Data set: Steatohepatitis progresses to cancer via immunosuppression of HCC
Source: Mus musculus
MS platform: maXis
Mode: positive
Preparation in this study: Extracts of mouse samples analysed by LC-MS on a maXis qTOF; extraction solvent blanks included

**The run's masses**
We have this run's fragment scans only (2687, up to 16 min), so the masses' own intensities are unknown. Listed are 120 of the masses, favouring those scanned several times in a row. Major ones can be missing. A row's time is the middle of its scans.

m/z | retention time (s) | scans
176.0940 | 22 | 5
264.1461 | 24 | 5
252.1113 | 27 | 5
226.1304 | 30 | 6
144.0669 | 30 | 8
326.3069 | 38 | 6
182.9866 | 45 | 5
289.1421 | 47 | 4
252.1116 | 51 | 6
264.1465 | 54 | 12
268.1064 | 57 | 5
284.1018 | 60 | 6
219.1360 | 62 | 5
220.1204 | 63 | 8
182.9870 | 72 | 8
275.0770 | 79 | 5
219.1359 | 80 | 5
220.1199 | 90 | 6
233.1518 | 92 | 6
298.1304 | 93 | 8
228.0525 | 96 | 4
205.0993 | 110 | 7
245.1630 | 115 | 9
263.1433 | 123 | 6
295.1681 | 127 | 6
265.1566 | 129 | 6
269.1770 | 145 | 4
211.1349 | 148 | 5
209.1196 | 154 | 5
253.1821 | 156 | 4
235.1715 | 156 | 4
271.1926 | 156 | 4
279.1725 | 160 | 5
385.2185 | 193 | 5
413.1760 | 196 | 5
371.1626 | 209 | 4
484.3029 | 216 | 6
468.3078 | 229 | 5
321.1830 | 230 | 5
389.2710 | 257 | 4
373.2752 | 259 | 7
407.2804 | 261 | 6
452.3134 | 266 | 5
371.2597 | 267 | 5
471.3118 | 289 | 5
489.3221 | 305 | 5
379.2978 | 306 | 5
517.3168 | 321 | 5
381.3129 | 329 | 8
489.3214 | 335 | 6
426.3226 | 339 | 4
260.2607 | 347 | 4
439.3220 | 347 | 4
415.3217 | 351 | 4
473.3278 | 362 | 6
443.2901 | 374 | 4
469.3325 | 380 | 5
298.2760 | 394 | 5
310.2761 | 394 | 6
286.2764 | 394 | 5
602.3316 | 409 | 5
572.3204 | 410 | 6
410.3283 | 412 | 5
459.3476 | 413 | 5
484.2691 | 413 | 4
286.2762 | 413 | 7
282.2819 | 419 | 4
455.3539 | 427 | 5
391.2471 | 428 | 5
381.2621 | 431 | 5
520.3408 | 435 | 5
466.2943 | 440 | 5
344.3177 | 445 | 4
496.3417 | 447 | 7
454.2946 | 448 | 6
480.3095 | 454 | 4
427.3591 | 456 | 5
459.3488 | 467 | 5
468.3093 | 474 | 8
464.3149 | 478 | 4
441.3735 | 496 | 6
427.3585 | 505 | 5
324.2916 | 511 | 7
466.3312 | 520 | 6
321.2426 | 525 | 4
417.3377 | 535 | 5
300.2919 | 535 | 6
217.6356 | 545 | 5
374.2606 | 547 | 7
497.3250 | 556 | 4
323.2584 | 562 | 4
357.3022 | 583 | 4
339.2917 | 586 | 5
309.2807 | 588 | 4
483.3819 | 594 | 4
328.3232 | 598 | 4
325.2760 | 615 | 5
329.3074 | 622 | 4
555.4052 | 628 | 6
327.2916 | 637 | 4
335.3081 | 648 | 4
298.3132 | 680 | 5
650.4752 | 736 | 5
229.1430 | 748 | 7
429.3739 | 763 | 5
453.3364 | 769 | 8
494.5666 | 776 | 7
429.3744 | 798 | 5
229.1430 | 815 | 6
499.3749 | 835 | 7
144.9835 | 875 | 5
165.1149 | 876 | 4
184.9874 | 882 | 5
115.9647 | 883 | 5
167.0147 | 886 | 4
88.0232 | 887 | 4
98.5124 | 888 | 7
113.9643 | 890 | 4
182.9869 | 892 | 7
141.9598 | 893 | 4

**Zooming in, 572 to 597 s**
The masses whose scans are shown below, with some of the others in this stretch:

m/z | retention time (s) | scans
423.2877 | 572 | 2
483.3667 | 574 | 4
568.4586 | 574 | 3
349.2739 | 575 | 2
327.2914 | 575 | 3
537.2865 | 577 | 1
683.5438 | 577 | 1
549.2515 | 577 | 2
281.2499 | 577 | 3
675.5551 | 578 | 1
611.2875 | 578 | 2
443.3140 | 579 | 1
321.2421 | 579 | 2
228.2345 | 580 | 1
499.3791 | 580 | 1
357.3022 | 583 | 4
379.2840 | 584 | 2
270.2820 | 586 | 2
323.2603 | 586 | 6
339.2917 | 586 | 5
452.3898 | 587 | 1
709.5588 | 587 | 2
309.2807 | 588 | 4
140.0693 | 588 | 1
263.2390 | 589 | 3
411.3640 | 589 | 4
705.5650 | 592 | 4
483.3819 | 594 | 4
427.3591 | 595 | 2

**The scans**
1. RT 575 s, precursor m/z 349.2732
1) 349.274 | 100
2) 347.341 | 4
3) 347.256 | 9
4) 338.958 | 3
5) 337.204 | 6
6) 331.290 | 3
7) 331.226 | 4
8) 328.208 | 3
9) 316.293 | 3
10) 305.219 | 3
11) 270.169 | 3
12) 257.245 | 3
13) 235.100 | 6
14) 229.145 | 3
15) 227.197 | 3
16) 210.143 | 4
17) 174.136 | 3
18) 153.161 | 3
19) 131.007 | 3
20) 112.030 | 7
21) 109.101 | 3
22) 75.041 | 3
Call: Ion formula probably C22H37O3+. This scan alone may not settle the call.

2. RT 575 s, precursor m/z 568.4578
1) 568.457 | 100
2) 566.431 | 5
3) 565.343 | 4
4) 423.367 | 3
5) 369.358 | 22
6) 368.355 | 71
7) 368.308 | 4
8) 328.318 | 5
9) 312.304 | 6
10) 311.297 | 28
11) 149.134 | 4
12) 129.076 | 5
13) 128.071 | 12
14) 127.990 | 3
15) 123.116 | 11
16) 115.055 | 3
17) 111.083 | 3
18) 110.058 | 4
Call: Ion C33H62NO6+, likely [M+H]+ of C33H61NO6; structure open.
Assigned peaks: 115.055 C9H7+; 123.116 C9H15+; 128.071 C6H10NO2+; 149.134 C11H17+; 311.297 C20H39O2+; 368.355 C23H46NO2+; 423.367 C30H47O+; 568.457 precursor
Possible structures for C33H61NO6 [M+H]+ (probability): CCCCCCCCCCCCCCCCCC(=O)OCCN1C(C)(C)CC(OC(=O)CCC(=O)O)CC1(C)C (in silico) (0.21); something else (0.79)

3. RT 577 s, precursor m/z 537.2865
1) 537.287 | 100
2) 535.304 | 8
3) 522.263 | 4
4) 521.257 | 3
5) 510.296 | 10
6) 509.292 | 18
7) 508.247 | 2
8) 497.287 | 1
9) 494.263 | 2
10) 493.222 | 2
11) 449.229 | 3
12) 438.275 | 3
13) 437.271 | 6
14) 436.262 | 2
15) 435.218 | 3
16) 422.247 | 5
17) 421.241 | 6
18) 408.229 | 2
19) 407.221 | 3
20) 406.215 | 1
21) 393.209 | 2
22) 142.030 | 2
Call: Ion C33H37N4O3+, likely [M+H]+ of C33H36N4O3; structure open. Likely class: Tetrapyrroles and derivatives.
Assigned peaks: 393.209 C26H25N4+; 408.229 C24H30N3O3+; 421.241 C28H29N4+; 435.218 C28H27N4O+; 437.271 C29H33N4+; 493.222 C30H29N4O3+; 509.292 C32H37N4O2+; 521.257 C32H33N4O3+; 537.287 precursor

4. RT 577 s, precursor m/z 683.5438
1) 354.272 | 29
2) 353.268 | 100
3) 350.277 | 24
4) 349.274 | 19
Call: Ion formula probably C38H76NaO8+.

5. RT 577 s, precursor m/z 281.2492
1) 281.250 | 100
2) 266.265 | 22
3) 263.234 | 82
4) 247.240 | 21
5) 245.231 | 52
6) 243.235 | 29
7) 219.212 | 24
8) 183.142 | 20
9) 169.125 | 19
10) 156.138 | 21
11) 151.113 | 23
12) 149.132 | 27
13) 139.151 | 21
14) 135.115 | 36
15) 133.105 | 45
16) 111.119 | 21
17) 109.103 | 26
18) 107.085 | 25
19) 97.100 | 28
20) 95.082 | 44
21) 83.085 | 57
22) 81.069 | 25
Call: The ion is C18H33O2+. Some main peaks are unassigned, so the spectrum may be mixed.

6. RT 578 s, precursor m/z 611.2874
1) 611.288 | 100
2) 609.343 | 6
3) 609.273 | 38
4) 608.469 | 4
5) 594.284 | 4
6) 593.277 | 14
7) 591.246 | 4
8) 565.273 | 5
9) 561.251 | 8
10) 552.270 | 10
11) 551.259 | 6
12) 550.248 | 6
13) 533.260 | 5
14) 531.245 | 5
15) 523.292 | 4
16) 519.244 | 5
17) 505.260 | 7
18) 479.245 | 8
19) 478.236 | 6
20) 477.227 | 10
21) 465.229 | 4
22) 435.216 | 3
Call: Ion formula probably C35H39N4O6+. Likely class: Tetrapyrroles and derivatives.
Assigned peaks: 519.244 C32H31N4O3+; 531.245 C33H31N4O3+; 533.260 C33H33N4O3+; 551.259 C34H35N2O5+; 561.251 C34H33N4O4+; 593.277 C35H37N4O5+; 611.288 precursor
Possible structures for C35H38N4O6 [M+H]+ (probability): CCc1c2[nH]c(c1C)C=C1NC(=C3c4[nH]c(c(C)c4C(=O)C3C(=O)OC)C=c3[nH]c(c(C=O)c3CC)=C2)C(CCC(=O)O)C1C (0.20); C=Cc1c2[nH]c(c1C)C=c1[nH]c(c(CCC(=O)O)c1C)=Cc1[nH]c(c(C)c1CCC(=O)O)C=c1[nH]c(c(C)c1CCC(=O)O)=C2 (0.04); something else (0.76)

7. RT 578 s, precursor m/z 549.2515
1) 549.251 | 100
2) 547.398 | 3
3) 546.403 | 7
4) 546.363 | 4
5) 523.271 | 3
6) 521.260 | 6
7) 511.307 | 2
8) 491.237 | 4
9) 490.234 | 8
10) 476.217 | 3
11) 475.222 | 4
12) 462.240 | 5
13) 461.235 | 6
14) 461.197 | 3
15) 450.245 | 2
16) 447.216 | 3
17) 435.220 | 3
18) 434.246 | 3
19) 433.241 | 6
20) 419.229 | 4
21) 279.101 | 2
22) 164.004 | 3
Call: Precursor loses CO to 521.260.

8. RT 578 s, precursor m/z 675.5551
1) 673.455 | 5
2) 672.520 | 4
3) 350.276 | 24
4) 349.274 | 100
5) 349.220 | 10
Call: Ion C40H76NaO6+, likely [2M+Na]+ of C20H38O3; structure open. Likely class: Fatty Acyls. This ion alone may not settle the call.

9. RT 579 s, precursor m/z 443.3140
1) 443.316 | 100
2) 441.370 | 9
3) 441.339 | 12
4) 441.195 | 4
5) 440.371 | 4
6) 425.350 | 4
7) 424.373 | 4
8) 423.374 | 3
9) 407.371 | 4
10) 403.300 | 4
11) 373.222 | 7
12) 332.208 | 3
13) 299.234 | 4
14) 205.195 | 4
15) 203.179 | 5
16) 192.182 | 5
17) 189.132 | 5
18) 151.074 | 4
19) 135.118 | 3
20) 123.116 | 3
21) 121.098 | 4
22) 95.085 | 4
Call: Ion formula probably C28H43O4+. This scan alone may not settle the call.

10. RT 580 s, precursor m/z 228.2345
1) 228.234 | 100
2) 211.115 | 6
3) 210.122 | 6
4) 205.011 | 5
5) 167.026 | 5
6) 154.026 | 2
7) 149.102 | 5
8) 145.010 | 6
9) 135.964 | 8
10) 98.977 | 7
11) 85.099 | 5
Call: Ion formula probably C14H30NO+. This scan alone may not settle the call.

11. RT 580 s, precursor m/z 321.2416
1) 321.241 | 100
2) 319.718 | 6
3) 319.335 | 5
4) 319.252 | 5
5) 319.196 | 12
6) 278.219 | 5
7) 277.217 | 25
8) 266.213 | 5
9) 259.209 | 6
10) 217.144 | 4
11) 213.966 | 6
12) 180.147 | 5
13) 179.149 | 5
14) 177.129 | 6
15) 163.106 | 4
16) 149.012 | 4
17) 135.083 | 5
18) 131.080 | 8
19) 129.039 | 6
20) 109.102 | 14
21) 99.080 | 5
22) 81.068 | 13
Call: Ion formula probably C20H33O3+. This scan alone may not settle the call.

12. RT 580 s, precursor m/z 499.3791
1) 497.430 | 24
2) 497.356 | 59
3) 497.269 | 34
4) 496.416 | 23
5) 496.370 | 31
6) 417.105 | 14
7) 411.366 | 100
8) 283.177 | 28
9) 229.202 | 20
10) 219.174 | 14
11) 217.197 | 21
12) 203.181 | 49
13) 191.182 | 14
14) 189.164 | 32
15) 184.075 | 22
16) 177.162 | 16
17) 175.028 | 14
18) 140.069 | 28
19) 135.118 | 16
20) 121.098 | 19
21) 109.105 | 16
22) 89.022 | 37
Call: Ion formula probably C32H51O4+.

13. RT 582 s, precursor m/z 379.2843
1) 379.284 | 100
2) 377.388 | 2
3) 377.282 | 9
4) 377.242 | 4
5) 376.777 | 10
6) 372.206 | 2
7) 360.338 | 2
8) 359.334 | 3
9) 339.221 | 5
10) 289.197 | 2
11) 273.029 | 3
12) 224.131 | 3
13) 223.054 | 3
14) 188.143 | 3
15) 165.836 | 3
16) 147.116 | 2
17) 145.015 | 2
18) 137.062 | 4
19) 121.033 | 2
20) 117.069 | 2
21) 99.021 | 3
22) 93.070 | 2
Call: The ion is C21H40NaO4+. This ion alone may not settle the call.

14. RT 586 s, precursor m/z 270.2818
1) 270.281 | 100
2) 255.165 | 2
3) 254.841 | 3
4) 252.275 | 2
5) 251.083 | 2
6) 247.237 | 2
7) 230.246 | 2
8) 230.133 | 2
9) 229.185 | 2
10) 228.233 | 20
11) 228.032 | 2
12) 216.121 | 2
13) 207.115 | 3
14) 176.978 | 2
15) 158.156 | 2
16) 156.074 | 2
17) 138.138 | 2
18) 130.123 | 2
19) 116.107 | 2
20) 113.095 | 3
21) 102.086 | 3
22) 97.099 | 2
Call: Ion formula probably C17H36NO+.

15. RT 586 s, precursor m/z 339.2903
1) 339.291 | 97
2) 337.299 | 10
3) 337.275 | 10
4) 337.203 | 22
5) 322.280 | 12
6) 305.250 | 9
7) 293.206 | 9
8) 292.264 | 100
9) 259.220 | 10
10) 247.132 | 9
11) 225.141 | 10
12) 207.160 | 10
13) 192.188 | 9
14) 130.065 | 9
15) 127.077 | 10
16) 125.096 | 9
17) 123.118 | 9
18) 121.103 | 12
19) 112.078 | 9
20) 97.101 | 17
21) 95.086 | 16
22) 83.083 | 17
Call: The ion is C21H39O3+. This scan alone may not settle the call.

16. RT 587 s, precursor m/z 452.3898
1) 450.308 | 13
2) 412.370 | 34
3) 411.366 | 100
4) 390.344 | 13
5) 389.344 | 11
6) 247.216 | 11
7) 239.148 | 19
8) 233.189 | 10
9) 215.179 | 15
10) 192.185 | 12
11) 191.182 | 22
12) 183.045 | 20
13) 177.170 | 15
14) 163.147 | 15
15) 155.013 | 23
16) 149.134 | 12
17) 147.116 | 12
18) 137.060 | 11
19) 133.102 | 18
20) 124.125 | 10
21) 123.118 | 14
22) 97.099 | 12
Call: Ion formula probably C31H50NO+. This ion alone may not settle the call.
Assigned peaks: 123.118 C9H15+; 133.102 C10H13+; 147.116 C11H15+; 149.134 C11H17+; 163.147 C12H19+; 215.179 C16H23+; 411.366 C29H47O+

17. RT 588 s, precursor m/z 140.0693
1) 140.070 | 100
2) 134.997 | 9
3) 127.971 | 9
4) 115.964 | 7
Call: Ion formula probably C5H11NNaO2+. This ion alone may not settle the call.

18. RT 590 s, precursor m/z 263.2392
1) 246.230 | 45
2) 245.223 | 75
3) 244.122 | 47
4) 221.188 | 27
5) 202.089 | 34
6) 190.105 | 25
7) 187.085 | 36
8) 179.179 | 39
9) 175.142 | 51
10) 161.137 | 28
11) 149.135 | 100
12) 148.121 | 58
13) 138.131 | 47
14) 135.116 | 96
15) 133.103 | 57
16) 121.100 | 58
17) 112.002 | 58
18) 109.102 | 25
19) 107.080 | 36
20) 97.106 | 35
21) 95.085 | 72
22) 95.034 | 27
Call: Low-mass fragments fit 109.102 C8H13+.

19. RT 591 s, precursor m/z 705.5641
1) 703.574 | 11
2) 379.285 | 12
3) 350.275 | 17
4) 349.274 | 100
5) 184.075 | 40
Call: Candidate ion formulas, none certain: C38H77N2O9+ 0.17.

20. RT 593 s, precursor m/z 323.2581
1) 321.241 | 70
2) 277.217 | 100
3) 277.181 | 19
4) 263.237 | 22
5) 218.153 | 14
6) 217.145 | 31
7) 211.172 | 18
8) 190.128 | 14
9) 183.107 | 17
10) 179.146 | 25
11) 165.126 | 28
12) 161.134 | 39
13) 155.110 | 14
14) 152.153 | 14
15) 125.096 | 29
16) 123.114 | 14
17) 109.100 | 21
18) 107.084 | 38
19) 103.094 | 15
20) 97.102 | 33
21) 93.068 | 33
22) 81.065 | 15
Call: The ion is C20H35O3+. Some main peaks are unassigned, so the spectrum may be mixed.

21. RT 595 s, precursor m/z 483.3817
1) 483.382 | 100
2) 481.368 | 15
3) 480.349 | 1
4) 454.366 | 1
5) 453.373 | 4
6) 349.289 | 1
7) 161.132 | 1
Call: Ion formula probably C30H52NaO3+. This scan alone may not settle the call.

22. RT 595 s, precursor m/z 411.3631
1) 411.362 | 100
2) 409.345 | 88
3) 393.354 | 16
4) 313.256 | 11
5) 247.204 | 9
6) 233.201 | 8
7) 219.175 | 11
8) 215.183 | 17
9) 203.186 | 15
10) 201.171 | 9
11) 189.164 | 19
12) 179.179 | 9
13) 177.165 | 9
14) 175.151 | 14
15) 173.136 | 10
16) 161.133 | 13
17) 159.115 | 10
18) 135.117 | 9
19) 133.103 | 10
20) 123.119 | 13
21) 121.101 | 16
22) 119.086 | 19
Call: Ion formula probably C29H47O+.

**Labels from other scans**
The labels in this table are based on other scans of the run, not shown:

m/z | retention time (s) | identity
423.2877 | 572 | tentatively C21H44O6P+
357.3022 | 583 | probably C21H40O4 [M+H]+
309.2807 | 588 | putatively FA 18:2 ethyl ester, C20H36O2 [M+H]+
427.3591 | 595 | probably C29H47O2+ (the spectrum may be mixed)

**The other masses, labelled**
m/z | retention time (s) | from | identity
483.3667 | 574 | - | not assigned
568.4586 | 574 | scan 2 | probably C33H61NO6 [M+H]+
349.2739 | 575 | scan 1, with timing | tentatively C22H37O3+, though it may just be [M+Na]+ of the molecule that gives 675.5551 (C20H38O3)
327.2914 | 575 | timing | probably [M+H]+ of the molecule that gives 675.5551 (C20H38O3)
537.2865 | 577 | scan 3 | probably C33H36N4O3 [M+H]+
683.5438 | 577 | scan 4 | tentatively C38H76NaO8+
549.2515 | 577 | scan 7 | not assigned
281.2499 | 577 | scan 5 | probably C18H33O2+ (the spectrum may be mixed)
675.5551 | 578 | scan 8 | probably C20H38O3 [2M+Na]+
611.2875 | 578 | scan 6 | tentatively C35H39N4O6+
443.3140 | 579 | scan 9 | tentatively C28H43O4+
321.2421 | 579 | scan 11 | tentatively C20H33O3+
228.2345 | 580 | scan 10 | tentatively C14H30NO+
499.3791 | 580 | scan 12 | tentatively C32H51O4+
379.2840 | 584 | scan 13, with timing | probably [M+Na]+ of the molecule that gives 357.3022 (C21H40O4)
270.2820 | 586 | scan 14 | tentatively C17H36NO+
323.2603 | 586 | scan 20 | probably C20H35O3+ (the spectrum may be mixed)
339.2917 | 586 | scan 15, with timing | probably [M+H-H2O]+ of the molecule that gives 357.3022 (C21H40O4)
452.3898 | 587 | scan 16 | tentatively C31H50NO+
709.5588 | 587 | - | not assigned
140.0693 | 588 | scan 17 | tentatively C5H11NNaO2+
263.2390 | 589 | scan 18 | not assigned
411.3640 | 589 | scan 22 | tentatively C29H47O+
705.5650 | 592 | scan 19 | not assigned
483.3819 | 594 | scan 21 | tentatively C30H52NaO3+

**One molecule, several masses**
- At 578 s, 2 masses probably come from one molecule, C20H38O3: 675.5551 [2M+Na]+ and 327.2914 [M+H]+.
- At 583 s, 3 masses probably come from one molecule, C21H40O4: 357.3022 [M+H]+, 379.2840 [M+Na]+ and 339.2917 [M+H-H2O]+.